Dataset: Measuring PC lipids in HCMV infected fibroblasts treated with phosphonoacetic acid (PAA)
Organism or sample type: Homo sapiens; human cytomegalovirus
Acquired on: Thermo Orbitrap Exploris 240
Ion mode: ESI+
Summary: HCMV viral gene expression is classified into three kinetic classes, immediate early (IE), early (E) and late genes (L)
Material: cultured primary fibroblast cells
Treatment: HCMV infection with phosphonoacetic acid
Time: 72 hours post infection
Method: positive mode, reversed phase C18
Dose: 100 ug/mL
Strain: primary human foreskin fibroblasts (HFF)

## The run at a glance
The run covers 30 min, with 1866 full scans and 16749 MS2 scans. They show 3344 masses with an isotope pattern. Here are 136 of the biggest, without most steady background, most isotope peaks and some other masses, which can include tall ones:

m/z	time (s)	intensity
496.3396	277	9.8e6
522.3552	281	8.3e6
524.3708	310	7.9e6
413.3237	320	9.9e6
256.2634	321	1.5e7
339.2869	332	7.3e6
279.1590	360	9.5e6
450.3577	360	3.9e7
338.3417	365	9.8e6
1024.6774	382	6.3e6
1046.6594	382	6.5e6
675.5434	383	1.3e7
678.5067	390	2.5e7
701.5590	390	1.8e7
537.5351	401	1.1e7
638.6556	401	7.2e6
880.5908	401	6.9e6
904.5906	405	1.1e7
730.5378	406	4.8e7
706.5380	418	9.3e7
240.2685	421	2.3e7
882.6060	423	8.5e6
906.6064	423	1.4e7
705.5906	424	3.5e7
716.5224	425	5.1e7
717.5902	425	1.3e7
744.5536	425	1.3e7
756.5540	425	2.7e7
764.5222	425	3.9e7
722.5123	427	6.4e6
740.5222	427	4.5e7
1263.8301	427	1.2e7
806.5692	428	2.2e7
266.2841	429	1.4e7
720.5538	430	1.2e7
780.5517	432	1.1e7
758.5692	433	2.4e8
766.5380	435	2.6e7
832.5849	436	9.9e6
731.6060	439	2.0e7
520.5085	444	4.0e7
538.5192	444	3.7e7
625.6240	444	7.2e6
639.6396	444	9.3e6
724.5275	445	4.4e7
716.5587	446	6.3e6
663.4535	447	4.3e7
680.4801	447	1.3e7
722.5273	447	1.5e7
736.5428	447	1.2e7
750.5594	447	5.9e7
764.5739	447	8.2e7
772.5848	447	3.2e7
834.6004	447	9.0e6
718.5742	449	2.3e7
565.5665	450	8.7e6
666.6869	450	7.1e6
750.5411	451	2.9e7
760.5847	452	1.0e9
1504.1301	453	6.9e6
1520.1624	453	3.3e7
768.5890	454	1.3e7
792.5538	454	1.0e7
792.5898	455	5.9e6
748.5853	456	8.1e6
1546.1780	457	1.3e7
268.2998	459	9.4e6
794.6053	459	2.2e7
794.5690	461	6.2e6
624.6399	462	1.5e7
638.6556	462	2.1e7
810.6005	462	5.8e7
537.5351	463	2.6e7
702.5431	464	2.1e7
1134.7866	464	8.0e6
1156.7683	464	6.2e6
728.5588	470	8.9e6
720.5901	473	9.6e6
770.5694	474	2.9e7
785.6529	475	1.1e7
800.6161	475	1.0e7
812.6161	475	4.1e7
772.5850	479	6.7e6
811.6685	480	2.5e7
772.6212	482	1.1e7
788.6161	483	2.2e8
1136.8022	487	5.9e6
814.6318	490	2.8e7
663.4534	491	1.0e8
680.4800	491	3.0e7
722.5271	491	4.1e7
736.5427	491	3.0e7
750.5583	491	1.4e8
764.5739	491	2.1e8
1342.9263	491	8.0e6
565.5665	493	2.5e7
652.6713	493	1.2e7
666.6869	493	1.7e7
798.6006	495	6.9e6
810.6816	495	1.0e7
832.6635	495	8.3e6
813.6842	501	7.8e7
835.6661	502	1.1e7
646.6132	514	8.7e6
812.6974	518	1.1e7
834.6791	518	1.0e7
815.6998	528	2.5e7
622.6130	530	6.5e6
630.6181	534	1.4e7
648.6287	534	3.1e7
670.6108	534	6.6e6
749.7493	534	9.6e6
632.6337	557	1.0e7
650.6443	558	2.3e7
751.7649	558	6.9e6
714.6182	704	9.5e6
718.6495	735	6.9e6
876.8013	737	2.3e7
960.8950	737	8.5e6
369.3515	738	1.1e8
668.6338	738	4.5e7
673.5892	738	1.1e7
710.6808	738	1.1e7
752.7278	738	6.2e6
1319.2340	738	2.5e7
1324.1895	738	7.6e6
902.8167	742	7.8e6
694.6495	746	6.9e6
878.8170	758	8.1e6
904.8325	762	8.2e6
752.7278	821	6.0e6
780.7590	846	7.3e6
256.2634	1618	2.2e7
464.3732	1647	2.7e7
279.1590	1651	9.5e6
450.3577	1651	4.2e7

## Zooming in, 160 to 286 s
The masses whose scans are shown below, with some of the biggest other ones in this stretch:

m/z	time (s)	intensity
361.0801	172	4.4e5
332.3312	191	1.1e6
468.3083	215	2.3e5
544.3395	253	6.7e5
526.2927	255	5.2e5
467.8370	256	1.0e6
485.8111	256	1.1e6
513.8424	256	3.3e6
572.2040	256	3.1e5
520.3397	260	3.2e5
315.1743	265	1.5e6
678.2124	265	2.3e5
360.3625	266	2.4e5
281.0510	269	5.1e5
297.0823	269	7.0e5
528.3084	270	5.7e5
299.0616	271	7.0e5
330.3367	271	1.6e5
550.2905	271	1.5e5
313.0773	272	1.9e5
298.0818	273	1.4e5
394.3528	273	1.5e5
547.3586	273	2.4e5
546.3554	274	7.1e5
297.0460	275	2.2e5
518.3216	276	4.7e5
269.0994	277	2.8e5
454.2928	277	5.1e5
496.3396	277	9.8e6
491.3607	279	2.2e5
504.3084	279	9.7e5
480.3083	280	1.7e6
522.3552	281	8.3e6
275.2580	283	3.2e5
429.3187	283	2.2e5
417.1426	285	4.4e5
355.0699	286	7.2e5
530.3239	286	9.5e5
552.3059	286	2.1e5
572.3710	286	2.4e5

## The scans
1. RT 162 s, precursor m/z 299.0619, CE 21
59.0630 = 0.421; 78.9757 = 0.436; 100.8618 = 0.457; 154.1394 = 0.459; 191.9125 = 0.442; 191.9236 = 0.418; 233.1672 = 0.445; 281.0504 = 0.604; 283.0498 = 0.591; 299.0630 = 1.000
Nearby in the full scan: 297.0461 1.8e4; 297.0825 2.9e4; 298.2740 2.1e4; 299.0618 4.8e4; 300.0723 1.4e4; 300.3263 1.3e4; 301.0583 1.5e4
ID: Ion formula probably C20H12OP+. Possibly formed in the source. Some main peaks are unassigned, so the spectrum may be mixed.

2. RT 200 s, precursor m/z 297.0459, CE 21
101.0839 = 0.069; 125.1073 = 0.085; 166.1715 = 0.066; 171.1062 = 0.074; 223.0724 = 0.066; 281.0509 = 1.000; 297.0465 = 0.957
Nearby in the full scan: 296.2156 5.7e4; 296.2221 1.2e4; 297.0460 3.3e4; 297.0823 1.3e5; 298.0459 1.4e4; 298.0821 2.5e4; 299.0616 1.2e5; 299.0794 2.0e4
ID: Likely siloxane background ion. A better scan would help confirm this. The spectrum may be mixed.

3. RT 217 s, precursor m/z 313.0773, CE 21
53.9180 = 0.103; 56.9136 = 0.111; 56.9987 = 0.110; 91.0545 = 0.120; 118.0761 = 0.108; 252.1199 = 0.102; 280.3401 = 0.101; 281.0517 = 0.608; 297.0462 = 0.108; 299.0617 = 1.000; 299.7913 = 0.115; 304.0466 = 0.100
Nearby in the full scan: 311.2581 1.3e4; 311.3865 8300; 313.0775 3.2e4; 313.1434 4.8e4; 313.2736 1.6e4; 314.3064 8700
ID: Precursor loses CH4O to 281.0517. Formula: undetermined. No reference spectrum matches. The spectrum may be mixed.

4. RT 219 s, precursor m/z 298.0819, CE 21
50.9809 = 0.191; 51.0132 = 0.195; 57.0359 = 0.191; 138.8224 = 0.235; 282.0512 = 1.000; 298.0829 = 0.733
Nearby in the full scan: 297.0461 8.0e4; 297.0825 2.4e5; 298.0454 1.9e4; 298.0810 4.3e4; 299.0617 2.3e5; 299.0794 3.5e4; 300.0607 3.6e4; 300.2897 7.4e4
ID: Ranked ion formulas (unconfirmed): C15H12N3O4+, score 0.11. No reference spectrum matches.

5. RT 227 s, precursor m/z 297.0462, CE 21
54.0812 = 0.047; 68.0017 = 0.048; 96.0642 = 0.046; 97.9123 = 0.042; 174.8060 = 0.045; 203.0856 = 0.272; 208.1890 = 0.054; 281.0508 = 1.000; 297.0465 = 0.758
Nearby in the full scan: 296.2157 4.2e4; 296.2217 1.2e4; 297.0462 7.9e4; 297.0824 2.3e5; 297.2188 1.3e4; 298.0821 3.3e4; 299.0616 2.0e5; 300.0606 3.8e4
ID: Likely siloxane background ion. The spectrum may be mixed.

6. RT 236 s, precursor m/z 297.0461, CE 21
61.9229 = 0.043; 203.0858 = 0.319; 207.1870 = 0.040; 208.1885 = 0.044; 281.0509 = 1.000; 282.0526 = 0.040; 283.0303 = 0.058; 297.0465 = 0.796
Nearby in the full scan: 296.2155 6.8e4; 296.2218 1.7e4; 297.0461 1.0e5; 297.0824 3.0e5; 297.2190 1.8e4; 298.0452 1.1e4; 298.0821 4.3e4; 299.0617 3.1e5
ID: Likely siloxane background ion. The spectrum may be mixed.

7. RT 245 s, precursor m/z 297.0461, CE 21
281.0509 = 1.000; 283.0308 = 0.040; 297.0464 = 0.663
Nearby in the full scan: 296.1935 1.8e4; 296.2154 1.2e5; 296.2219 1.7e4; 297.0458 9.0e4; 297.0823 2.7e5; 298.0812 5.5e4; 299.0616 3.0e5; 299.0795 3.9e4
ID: Likely siloxane background ion. A better scan would help confirm this. The spectrum may be mixed.

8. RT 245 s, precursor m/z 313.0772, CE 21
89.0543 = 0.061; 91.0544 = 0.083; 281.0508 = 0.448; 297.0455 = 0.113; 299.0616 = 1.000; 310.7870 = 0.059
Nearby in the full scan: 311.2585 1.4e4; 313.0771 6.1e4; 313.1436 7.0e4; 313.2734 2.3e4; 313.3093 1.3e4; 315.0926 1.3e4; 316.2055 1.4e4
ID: Precursor loses CH4O to 281.0508. Formula: undetermined. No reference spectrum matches. The spectrum may be mixed.

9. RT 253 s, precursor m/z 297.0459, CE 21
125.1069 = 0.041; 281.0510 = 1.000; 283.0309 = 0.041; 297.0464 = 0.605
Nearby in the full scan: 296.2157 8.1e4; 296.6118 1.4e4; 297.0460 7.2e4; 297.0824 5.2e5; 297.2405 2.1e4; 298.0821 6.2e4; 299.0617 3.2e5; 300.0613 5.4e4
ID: Likely siloxane background ion. The spectrum may be mixed.

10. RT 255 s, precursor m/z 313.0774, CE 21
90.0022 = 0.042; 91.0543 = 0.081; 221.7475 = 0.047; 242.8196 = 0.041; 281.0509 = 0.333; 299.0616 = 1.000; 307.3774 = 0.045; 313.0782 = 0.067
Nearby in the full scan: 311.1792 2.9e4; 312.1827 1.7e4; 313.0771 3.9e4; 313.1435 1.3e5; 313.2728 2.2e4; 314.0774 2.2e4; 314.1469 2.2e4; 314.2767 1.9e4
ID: Precursor loses CH4O to 281.0509. Formula: undetermined. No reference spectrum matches. The spectrum may be mixed.

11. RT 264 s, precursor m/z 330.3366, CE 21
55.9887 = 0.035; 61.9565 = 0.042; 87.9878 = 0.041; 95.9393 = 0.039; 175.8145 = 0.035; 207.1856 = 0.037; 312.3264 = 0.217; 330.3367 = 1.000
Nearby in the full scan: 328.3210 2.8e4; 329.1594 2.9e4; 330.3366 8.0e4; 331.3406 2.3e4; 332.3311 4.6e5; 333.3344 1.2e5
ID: Ion formula probably C20H44NO2+.

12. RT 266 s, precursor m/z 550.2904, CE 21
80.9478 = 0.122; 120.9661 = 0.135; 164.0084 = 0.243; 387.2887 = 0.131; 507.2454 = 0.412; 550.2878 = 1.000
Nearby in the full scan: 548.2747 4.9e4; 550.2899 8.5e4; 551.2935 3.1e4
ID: The ion is C27H46NNaO7P+. A better scan would help confirm this.

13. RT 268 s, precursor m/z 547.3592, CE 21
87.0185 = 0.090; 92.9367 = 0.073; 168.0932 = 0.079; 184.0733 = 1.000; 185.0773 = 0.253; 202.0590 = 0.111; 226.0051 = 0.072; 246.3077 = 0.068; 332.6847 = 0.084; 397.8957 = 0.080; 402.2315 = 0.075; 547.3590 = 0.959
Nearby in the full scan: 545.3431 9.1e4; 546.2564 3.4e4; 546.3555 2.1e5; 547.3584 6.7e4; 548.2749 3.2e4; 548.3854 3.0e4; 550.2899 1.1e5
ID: C28H53NO7P+; most likely C28H52NO7P as [M+H]+. No structure assigned. Likely class: Glycerophospholipids. What was isolated is the M+1 isotope of that ion.

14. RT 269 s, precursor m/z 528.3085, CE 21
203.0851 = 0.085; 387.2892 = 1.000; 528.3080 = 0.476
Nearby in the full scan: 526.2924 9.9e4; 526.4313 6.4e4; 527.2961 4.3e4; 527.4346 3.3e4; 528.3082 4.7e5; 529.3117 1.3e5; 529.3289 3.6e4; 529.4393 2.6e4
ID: lysophosphatidylethanolamine; LPE 22:5; C27H46NO7P; [M+H]+.
Fragment ions: 203.0851 = C16H11+ | 387.2892 = C25H39O3+ | 528.3080 = precursor

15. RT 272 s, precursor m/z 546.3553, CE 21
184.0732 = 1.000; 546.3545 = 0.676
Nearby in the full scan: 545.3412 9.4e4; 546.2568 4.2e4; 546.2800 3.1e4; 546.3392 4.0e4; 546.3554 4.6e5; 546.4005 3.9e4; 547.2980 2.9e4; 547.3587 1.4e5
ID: The ion is C28H53NO7P+. Likely class: Glycerophospholipids.
Fragment ions: 184.0732 = C5H15NO4P+ | 546.3545 = precursor

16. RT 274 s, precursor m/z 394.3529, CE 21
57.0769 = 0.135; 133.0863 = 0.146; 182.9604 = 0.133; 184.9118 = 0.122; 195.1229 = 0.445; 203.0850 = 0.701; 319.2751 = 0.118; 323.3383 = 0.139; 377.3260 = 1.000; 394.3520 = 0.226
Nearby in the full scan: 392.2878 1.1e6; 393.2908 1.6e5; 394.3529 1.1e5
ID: C21H48NO5+; most likely C21H44O5 as [M+NH4]+. No structure assigned. Likely class: Organooxygen compounds.
Structure candidates for C21H44O5 [M+NH4]+, most likely first: 2-[2-[2-(2-tridecoxyethoxy)ethoxy]ethoxy]ethanol, CCCCCCCCCCCCCOCCOCCOCCOCCO: 21% | something else: 79%
Fragment ions: 195.1229 = C8H19O5+ | 377.3260 = C21H45O5+ (loss of NH3) | 394.3520 = precursor

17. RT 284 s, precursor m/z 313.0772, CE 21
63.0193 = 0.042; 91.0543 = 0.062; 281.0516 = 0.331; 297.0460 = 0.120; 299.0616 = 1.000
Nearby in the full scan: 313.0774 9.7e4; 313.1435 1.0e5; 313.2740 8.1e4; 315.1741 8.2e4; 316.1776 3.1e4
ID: Precursor loses CH4O to 281.0516. Formula: undetermined. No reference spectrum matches. The spectrum may be mixed.

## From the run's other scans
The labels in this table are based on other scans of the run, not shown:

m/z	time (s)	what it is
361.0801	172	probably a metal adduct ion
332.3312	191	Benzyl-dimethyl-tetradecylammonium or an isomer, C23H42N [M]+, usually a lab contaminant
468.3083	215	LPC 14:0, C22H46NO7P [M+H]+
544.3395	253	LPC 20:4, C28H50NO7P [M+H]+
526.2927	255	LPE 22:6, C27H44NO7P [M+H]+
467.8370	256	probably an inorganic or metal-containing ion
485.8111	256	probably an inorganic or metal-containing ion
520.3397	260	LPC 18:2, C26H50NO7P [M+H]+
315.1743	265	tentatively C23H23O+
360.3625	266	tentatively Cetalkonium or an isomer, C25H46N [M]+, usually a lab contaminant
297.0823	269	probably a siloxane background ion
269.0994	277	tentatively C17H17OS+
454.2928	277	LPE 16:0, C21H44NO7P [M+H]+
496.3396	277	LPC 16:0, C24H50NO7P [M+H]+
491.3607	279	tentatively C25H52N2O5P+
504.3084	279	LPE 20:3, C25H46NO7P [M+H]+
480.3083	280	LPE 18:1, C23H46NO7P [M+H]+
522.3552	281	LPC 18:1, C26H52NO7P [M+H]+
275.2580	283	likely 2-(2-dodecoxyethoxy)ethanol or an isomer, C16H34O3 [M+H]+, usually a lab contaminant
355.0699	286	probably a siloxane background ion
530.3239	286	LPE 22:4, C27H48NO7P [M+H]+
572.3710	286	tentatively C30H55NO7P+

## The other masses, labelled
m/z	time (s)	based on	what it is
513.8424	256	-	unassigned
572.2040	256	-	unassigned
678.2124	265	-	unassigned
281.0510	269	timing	probably an in-source fragment of the molecule that gives 299.0616 (tentatively C20H12OP+)
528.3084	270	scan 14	LPE 22:5, C27H46NO7P [M+H]+
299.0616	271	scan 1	tentatively C20H12OP+ (the spectrum may be mixed)
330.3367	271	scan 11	tentatively C20H44NO2+
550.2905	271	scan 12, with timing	probably [M+Na]+ of the molecule that gives 528.3084 (LPE 22:5)
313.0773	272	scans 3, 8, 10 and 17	unassigned
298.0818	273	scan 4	unassigned
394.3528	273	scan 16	probably C21H44O5 [M+NH4]+
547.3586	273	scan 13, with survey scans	probably an isotope peak of 546.3554
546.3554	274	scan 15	C28H53NO7P+
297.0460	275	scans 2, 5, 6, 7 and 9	probably a siloxane background ion
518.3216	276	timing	probably [M+Na]+ of the molecule that gives 496.3396 (LPC 16:0)
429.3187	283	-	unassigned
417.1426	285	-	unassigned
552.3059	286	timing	probably [M+Na]+ of the molecule that gives 530.3239 (LPE 22:4)

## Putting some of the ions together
- At 270 s, 2 masses probably come from one molecule, LPE 22:5 (C27H46NO7P): 528.3084 [M+H]+ and 550.2905 [M+Na]+.
- At 277 s, 2 masses probably come from one molecule, LPC 16:0 (C24H50NO7P): 496.3396 [M+H]+ and 518.3216 [M+Na]+.
- At 286 s, 2 masses probably come from one molecule, LPE 22:4 (C27H48NO7P): 530.3239 [M+H]+ and 552.3059 [M+Na]+.